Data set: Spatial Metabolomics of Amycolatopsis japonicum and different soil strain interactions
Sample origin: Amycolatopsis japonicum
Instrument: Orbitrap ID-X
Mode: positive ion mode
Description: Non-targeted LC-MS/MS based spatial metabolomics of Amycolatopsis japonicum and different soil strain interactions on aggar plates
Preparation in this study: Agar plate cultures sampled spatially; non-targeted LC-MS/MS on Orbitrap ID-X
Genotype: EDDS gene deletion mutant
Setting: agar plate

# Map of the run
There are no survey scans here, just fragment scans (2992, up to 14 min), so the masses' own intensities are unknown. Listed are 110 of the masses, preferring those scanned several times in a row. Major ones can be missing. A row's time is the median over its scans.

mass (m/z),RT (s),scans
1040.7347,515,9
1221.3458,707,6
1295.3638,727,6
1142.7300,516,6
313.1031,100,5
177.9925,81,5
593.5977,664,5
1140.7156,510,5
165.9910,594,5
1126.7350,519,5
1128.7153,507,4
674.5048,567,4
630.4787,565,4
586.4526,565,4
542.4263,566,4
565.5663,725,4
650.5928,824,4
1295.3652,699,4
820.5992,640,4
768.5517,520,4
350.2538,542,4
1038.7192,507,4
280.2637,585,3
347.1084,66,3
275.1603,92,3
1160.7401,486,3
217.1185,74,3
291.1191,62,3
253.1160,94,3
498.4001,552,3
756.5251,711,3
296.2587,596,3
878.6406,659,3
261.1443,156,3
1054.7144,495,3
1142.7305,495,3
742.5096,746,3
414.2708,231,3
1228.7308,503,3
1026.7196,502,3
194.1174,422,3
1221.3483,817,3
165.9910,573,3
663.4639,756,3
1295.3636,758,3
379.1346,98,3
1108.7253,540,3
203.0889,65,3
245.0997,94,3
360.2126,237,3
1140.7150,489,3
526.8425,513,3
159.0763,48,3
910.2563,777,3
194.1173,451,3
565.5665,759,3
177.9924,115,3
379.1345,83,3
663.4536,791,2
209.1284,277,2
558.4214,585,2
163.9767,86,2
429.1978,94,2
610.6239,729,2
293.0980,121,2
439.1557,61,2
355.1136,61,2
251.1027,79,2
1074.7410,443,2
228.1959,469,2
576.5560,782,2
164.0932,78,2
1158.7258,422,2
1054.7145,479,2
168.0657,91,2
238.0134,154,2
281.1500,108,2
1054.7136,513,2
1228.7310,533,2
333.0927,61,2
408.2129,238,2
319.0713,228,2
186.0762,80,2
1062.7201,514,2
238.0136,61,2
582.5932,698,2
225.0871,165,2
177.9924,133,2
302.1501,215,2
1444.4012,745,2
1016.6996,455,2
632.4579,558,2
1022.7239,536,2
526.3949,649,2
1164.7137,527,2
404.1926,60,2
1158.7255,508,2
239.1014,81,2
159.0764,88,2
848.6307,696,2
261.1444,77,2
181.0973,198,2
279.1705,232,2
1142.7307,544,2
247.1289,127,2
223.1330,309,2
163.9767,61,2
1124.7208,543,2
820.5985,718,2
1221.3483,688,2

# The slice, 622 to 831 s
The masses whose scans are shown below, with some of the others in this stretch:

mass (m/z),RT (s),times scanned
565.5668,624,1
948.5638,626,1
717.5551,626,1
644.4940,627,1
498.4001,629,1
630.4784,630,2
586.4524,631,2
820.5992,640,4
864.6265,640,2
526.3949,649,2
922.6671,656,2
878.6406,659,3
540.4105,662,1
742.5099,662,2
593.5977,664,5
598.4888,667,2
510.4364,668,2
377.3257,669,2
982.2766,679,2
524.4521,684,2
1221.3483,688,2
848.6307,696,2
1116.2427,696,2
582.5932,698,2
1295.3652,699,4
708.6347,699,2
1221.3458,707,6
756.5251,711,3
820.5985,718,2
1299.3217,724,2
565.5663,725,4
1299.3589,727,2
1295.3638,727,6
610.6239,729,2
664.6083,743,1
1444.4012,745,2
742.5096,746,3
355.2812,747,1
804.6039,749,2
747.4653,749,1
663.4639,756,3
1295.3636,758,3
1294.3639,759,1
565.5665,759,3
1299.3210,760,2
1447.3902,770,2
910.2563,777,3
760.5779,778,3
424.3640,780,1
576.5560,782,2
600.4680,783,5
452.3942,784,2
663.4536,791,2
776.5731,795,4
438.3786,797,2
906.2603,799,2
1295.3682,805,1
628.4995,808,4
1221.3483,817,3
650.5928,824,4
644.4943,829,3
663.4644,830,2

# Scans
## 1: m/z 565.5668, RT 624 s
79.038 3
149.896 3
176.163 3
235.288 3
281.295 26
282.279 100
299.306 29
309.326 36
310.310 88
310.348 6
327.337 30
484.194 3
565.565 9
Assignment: Tentatively N-[2-(hexadecanoylamino)ethyl]octadecanamide, CCCCCCCCCCCCCCCCCC(=O)NCCNC(=O)CCCCCCCCCCCCCCC or a related isomer (C36H72N2O2, [M+H]+). Estimated probability 0.52. Likely class: Fatty Acyls.
Candidates for C36H72N2O2 [M+H]+, with the chance of each:
  N-[2-(hexadecanoylamino)ethyl]octadecanamide, CCCCCCCCCCCCCCCCCC(=O)NCCNC(=O)CCCCCCCCCCCCCCC: 43%
  other: 57%

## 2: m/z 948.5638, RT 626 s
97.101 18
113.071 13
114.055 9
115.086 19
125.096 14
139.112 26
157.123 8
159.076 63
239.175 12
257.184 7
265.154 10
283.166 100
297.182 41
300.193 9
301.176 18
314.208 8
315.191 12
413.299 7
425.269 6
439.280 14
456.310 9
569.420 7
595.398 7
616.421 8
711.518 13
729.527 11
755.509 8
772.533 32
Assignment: Fragments with one fitting formula: 159.076 C6H11N2O3+, 139.112 C9H15O+, 125.096 C8H13O+, 115.086 C5H11N2O+, 97.101 C7H13+. No formula scored well. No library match.

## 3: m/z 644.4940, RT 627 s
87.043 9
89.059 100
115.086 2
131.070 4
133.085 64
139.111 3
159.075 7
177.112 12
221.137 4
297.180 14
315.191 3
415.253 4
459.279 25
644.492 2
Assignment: C32H70NO11+; most likely C32H66O11 as [M+NH4]+. No structure assigned. Estimated probability 0.90.
Candidates for C32H66O11 [M+NH4]+, with the chance of each:
  CCCCCCCCCCCCOCCOCCOCCOCCOCCOCCOCCOCCOCCOCCO: 37%
  CC(C)CC(C)CC(CC(C)C)OCCOCCOCCOCCOCCOCCOCCOCCOCCOCCO: 6%
  CCCCCCCCCCC(C)OCCOCCOCCOCCOCCOCCOCCOCCOCCOCCO (in silico): 4%
  other: 53%

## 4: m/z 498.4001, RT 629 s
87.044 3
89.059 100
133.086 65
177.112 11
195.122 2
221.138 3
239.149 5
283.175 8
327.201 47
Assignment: Tentatively CCCCCCCCCCCOCCOCCOCCOCCOCCOCCOCCO or a related isomer (C25H52O8, [M+NH4]+). Estimated probability 0.53. Likely class: Organooxygen compounds.

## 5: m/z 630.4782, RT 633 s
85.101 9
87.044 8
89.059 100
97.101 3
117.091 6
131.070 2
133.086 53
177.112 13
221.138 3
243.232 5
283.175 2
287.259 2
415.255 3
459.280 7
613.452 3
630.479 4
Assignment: Tentatively CCCCCCCCCCCOCCOCCOCCOCCOCCOCCOCCOCCOCCOCCO or a related isomer (C31H64O11, [M+NH4]+). Estimated probability 0.58. Likely class: Organooxygen compounds.

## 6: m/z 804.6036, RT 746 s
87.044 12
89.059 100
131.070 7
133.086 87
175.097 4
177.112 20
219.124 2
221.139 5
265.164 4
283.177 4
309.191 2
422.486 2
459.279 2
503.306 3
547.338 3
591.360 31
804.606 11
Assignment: Best ion formula, uncertain: C40H86NO14+. Estimated probability 0.50. Likely class: Organooxygen compounds.
Candidates for C40H82O14 [M+NH4]+, with the chance of each:
  CCCCCCCCCCCCCCOCCOCCOCCOCCOCCOCCOCCOCCOCCOCCOCCOCCOCCO: 42%
  other: 58%

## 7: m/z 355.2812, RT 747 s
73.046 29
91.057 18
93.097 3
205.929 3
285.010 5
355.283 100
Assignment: Reads as siloxane background ion. Estimated probability 0.95.

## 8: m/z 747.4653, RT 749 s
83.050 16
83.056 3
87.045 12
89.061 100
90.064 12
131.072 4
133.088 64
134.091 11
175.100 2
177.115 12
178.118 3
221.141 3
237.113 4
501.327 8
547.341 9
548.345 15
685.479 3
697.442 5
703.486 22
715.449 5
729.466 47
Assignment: Best ion formula, uncertain: C40H68NaO11+. This ion alone may not settle the call.

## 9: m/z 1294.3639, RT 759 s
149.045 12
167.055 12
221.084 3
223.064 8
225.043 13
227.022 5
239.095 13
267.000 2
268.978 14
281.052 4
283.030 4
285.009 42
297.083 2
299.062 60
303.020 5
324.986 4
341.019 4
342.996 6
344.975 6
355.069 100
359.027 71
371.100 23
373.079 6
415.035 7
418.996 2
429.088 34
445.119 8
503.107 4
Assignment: Reads as siloxane background ion. Estimated probability 0.95.

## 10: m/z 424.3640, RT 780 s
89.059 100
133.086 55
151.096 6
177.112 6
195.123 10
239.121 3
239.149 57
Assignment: [M+NH4]+ of C22H46O6; probably Laureth-5, CCCCCCCCCCCCOCCOCCOCCOCCOCCO or a near isomer. Estimated probability 0.78. Likely class: Organooxygen compounds.
Candidates for C22H46O6 [M+NH4]+, with the chance of each:
  Laureth-5, CCCCCCCCCCCCOCCOCCOCCOCCOCCO: 49%
  CCCCCCCCCCC(C)OCCOCCOCCOCCOCCO: 17%
  CCCCCCCCCC(CC)OCCOCCOCCOCCOCCO: 9%
  CCCCCCCC(CCCC)OCCOCCOCCOCCOCCO: 4%
  other: 21%

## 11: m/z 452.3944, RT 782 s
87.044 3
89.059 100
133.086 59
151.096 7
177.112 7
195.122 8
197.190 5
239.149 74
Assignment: [M+NH4]+ of C24H50O6; probably CCCCCCCCCCCCCCOCCOCCOCCOCCOCCO or a near isomer. Estimated probability 0.75.

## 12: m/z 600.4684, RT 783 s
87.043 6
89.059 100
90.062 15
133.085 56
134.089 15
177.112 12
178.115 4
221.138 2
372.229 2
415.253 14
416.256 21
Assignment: [M+NH4]+ of C30H62O10; probably Polidocanol, CCCCCCCCCCCCOCCOCCOCCOCCOCCOCCOCCOCCOCCO or a near isomer. Estimated probability 0.72. Likely class: Organooxygen compounds.

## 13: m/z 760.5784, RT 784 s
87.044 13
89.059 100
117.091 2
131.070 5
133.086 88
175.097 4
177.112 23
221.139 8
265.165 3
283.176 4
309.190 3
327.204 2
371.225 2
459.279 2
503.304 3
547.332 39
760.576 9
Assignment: C38H82NO13+; most likely C38H78O13 as [M+NH4]+. No structure assigned. Estimated probability 0.81.
Candidates for C38H78O13 [M+NH4]+, with the chance of each:
  CCCCCCCCCCCCCCOCCOCCOCCOCCOCCOCCOCCOCCOCCOCCOCCOCCO: 36%
  CCCCCCCCCCCCC(C)OCCOCCOCCOCCOCCOCCOCCOCCOCCOCCOCCOCCO (in silico): 3%
  other: 61%

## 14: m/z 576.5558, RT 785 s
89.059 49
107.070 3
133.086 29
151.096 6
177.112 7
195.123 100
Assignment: C34H74NO5+; most likely C34H70O5 as [M+NH4]+. No structure assigned. Estimated probability 0.87.
Candidates for C34H70O5 [M+NH4]+, with the chance of each:
  CCCCCCCCCCCCCCCCCCCCCCCCCCOCCOCCOCCOCCO (in silico): 17%
  CCCCCCCCCCCCCOCCOCCOCCOCCOCCCCCCCCCCCCC: 7%
  other: 76%

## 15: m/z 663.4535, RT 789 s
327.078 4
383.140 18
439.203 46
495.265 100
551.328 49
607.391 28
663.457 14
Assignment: C42H63O4P, seen as [M+H]+. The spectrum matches Tris(2,4-di-tert-butylphenyl)phosphate, c1(OP(=O)(Oc2ccc(C(C)(C)C)cc2C(C)(C)C)Oc2ccc(C(C)(C)C)cc2C(C)(C)C)ccc(C(C)(C)C)cc1C(C)(C)C (MSI level 2). No standard was run, so an isomer is possible.

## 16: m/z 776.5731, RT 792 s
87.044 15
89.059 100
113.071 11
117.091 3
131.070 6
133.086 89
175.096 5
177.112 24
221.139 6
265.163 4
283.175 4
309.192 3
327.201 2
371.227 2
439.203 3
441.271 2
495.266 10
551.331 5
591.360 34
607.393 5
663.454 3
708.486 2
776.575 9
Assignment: Best ion formula, uncertain: C38H82NO14+. Estimated probability 0.50.
Candidates for C38H78O14 [M+NH4]+, with the chance of each:
  CCCCCCCCCCCCOCCOCCOCCOCCOCCOCCOCCOCCOCCOCCOCCOCCOCCO: 42%
  other: 58%

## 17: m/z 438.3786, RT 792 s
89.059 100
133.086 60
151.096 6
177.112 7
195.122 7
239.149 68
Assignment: C23H52NO6+; most likely C23H48O6 as [M+NH4]+. No structure assigned. Estimated probability 0.89. Likely class: Organooxygen compounds.
Candidates for C23H48O6 [M+NH4]+, with the chance of each:
  2-[2-[2-[2-(2-tridecoxyethoxy)ethoxy]ethoxy]ethoxy]ethanol, CCCCCCCCCCCCCOCCOCCOCCOCCOCCO: 20%
  CCCCCCCCCCCC(C)OCCOCCOCCOCCOCCO (in silico): 11%
  other: 69%

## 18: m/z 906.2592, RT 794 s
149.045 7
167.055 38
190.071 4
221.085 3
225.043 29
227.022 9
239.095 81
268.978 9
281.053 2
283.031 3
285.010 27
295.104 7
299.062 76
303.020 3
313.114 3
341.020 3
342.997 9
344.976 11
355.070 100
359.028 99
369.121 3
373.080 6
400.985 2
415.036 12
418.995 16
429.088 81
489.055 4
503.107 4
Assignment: Reads as siloxane background ion. Estimated probability 0.95.

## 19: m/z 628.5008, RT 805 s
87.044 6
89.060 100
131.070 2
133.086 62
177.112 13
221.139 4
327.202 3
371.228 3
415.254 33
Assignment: Tentatively CCCCCCCCCCCCCCOCCOCCOCCOCCOCCOCCOCCOCCOCCO or a related isomer (C32H66O10, [M+NH4]+). Estimated probability 0.66. Likely class: Organooxygen compounds.

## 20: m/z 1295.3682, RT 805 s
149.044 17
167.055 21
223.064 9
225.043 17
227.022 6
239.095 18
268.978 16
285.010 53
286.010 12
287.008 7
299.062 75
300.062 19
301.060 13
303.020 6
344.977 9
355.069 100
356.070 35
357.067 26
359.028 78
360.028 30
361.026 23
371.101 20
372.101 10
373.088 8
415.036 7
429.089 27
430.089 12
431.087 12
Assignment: Reads as siloxane background ion. Estimated probability 0.95.

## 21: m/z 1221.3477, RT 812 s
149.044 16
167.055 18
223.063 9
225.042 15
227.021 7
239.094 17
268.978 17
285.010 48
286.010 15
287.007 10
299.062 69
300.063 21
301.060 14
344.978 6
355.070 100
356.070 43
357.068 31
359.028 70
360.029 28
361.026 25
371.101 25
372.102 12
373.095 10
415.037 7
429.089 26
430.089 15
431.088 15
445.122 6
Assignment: Reads as siloxane background ion. Estimated probability 0.95.

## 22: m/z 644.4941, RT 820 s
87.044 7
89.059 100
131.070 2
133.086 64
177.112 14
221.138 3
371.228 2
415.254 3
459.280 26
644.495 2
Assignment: C32H70NO11+; most likely C32H66O11 as [M+NH4]+. No structure assigned. Estimated probability 0.90. Likely class: Organooxygen compounds.
Candidates for C32H66O11 [M+NH4]+, with the chance of each:
  CCCCCCCCCCCCOCCOCCOCCOCCOCCOCCOCCOCCOCCOCCO: 37%
  CC(C)CC(C)CC(CC(C)C)OCCOCCOCCOCCOCCOCCOCCOCCOCCOCCO: 6%
  CCCCCCCCCCC(C)OCCOCCOCCOCCOCCOCCOCCOCCOCCOCCO (in silico): 4%
  other: 53%

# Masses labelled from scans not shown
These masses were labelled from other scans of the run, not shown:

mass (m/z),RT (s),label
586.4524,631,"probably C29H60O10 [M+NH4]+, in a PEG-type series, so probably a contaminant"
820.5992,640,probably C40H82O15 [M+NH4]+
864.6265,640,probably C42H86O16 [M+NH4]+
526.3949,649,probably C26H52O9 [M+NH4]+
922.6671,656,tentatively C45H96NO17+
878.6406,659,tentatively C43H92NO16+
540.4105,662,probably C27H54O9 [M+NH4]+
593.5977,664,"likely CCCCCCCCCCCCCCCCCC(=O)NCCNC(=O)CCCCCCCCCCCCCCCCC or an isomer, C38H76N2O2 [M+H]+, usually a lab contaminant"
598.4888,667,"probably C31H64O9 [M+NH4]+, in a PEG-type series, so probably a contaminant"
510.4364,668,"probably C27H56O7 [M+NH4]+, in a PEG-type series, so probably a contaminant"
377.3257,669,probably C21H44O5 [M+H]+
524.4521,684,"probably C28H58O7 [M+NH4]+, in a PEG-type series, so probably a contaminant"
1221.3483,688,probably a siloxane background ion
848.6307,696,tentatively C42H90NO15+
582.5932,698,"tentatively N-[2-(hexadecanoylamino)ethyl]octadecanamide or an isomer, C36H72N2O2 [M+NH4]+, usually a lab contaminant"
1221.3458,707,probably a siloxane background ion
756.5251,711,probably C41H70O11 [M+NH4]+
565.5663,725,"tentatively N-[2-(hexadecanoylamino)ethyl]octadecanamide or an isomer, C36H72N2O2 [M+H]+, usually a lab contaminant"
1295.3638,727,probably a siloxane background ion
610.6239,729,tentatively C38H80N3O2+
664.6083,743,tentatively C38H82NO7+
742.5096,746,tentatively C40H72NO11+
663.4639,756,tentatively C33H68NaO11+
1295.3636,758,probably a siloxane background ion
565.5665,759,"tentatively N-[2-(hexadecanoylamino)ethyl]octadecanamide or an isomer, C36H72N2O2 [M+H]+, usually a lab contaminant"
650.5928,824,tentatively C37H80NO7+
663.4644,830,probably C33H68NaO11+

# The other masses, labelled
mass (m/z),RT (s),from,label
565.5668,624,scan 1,"tentatively N-[2-(hexadecanoylamino)ethyl]octadecanamide or an isomer, C36H72N2O2 [M+H]+, usually a lab contaminant"
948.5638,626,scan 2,not assigned
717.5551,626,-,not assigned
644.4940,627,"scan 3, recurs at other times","probably C32H66O11 [M+NH4]+ (perhaps background, or a peak's tail)"
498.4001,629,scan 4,"tentatively CCCCCCCCCCCOCCOCCOCCOCCOCCOCCOCCO or an isomer, C25H52O8 [M+NH4]+, usually a lab contaminant"
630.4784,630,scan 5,"tentatively CCCCCCCCCCCOCCOCCOCCOCCOCCOCCOCCOCCOCCOCCO or an isomer, C31H64O11 [M+NH4]+, usually a lab contaminant"
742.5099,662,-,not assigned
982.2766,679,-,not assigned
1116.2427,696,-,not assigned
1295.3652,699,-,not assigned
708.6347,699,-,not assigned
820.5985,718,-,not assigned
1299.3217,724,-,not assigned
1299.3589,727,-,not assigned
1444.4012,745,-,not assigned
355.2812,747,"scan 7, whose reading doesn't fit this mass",not assigned
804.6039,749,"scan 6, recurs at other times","tentatively C40H86NO14+ (perhaps background, or a peak's tail)"
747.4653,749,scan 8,tentatively C40H68NaO11+
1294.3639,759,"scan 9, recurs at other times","probably a siloxane background ion (perhaps background, or a peak's tail)"
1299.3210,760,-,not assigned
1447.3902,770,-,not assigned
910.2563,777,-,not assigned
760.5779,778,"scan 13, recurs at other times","probably C38H78O13 [M+NH4]+ (perhaps background, or a peak's tail)"
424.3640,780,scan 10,"likely Laureth-5 or an isomer, C22H46O6 [M+NH4]+, usually a lab contaminant"
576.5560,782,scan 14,probably C34H70O5 [M+NH4]+
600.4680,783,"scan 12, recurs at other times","likely Polidocanol or an isomer, C30H62O10 [M+NH4]+, usually a lab contaminant (perhaps background, or a peak's tail)"
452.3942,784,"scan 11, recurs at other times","likely CCCCCCCCCCCCCCOCCOCCOCCOCCOCCO or an isomer, C24H50O6 [M+NH4]+, usually a lab contaminant (perhaps background, or a peak's tail)"
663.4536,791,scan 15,"putatively Tris(2,4-di-tert-butylphenyl)phosphate, C42H63O4P [M+H]+, usually a lab contaminant"
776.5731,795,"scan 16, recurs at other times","tentatively C38H82NO14+ (perhaps background, or a peak's tail)"
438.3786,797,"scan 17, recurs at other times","probably C23H48O6 [M+NH4]+ (perhaps background, or a peak's tail)"
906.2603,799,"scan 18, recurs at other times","probably a siloxane background ion (perhaps background, or a peak's tail)"
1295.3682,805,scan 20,probably a siloxane background ion
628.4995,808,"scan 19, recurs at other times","tentatively CCCCCCCCCCCCCCOCCOCCOCCOCCOCCOCCOCCOCCOCCO or an isomer, C32H66O10 [M+NH4]+, usually a lab contaminant (perhaps background, or a peak's tail)"
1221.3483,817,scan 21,probably a siloxane background ion
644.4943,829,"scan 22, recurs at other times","probably C32H66O11 [M+NH4]+ (perhaps background, or a peak's tail)"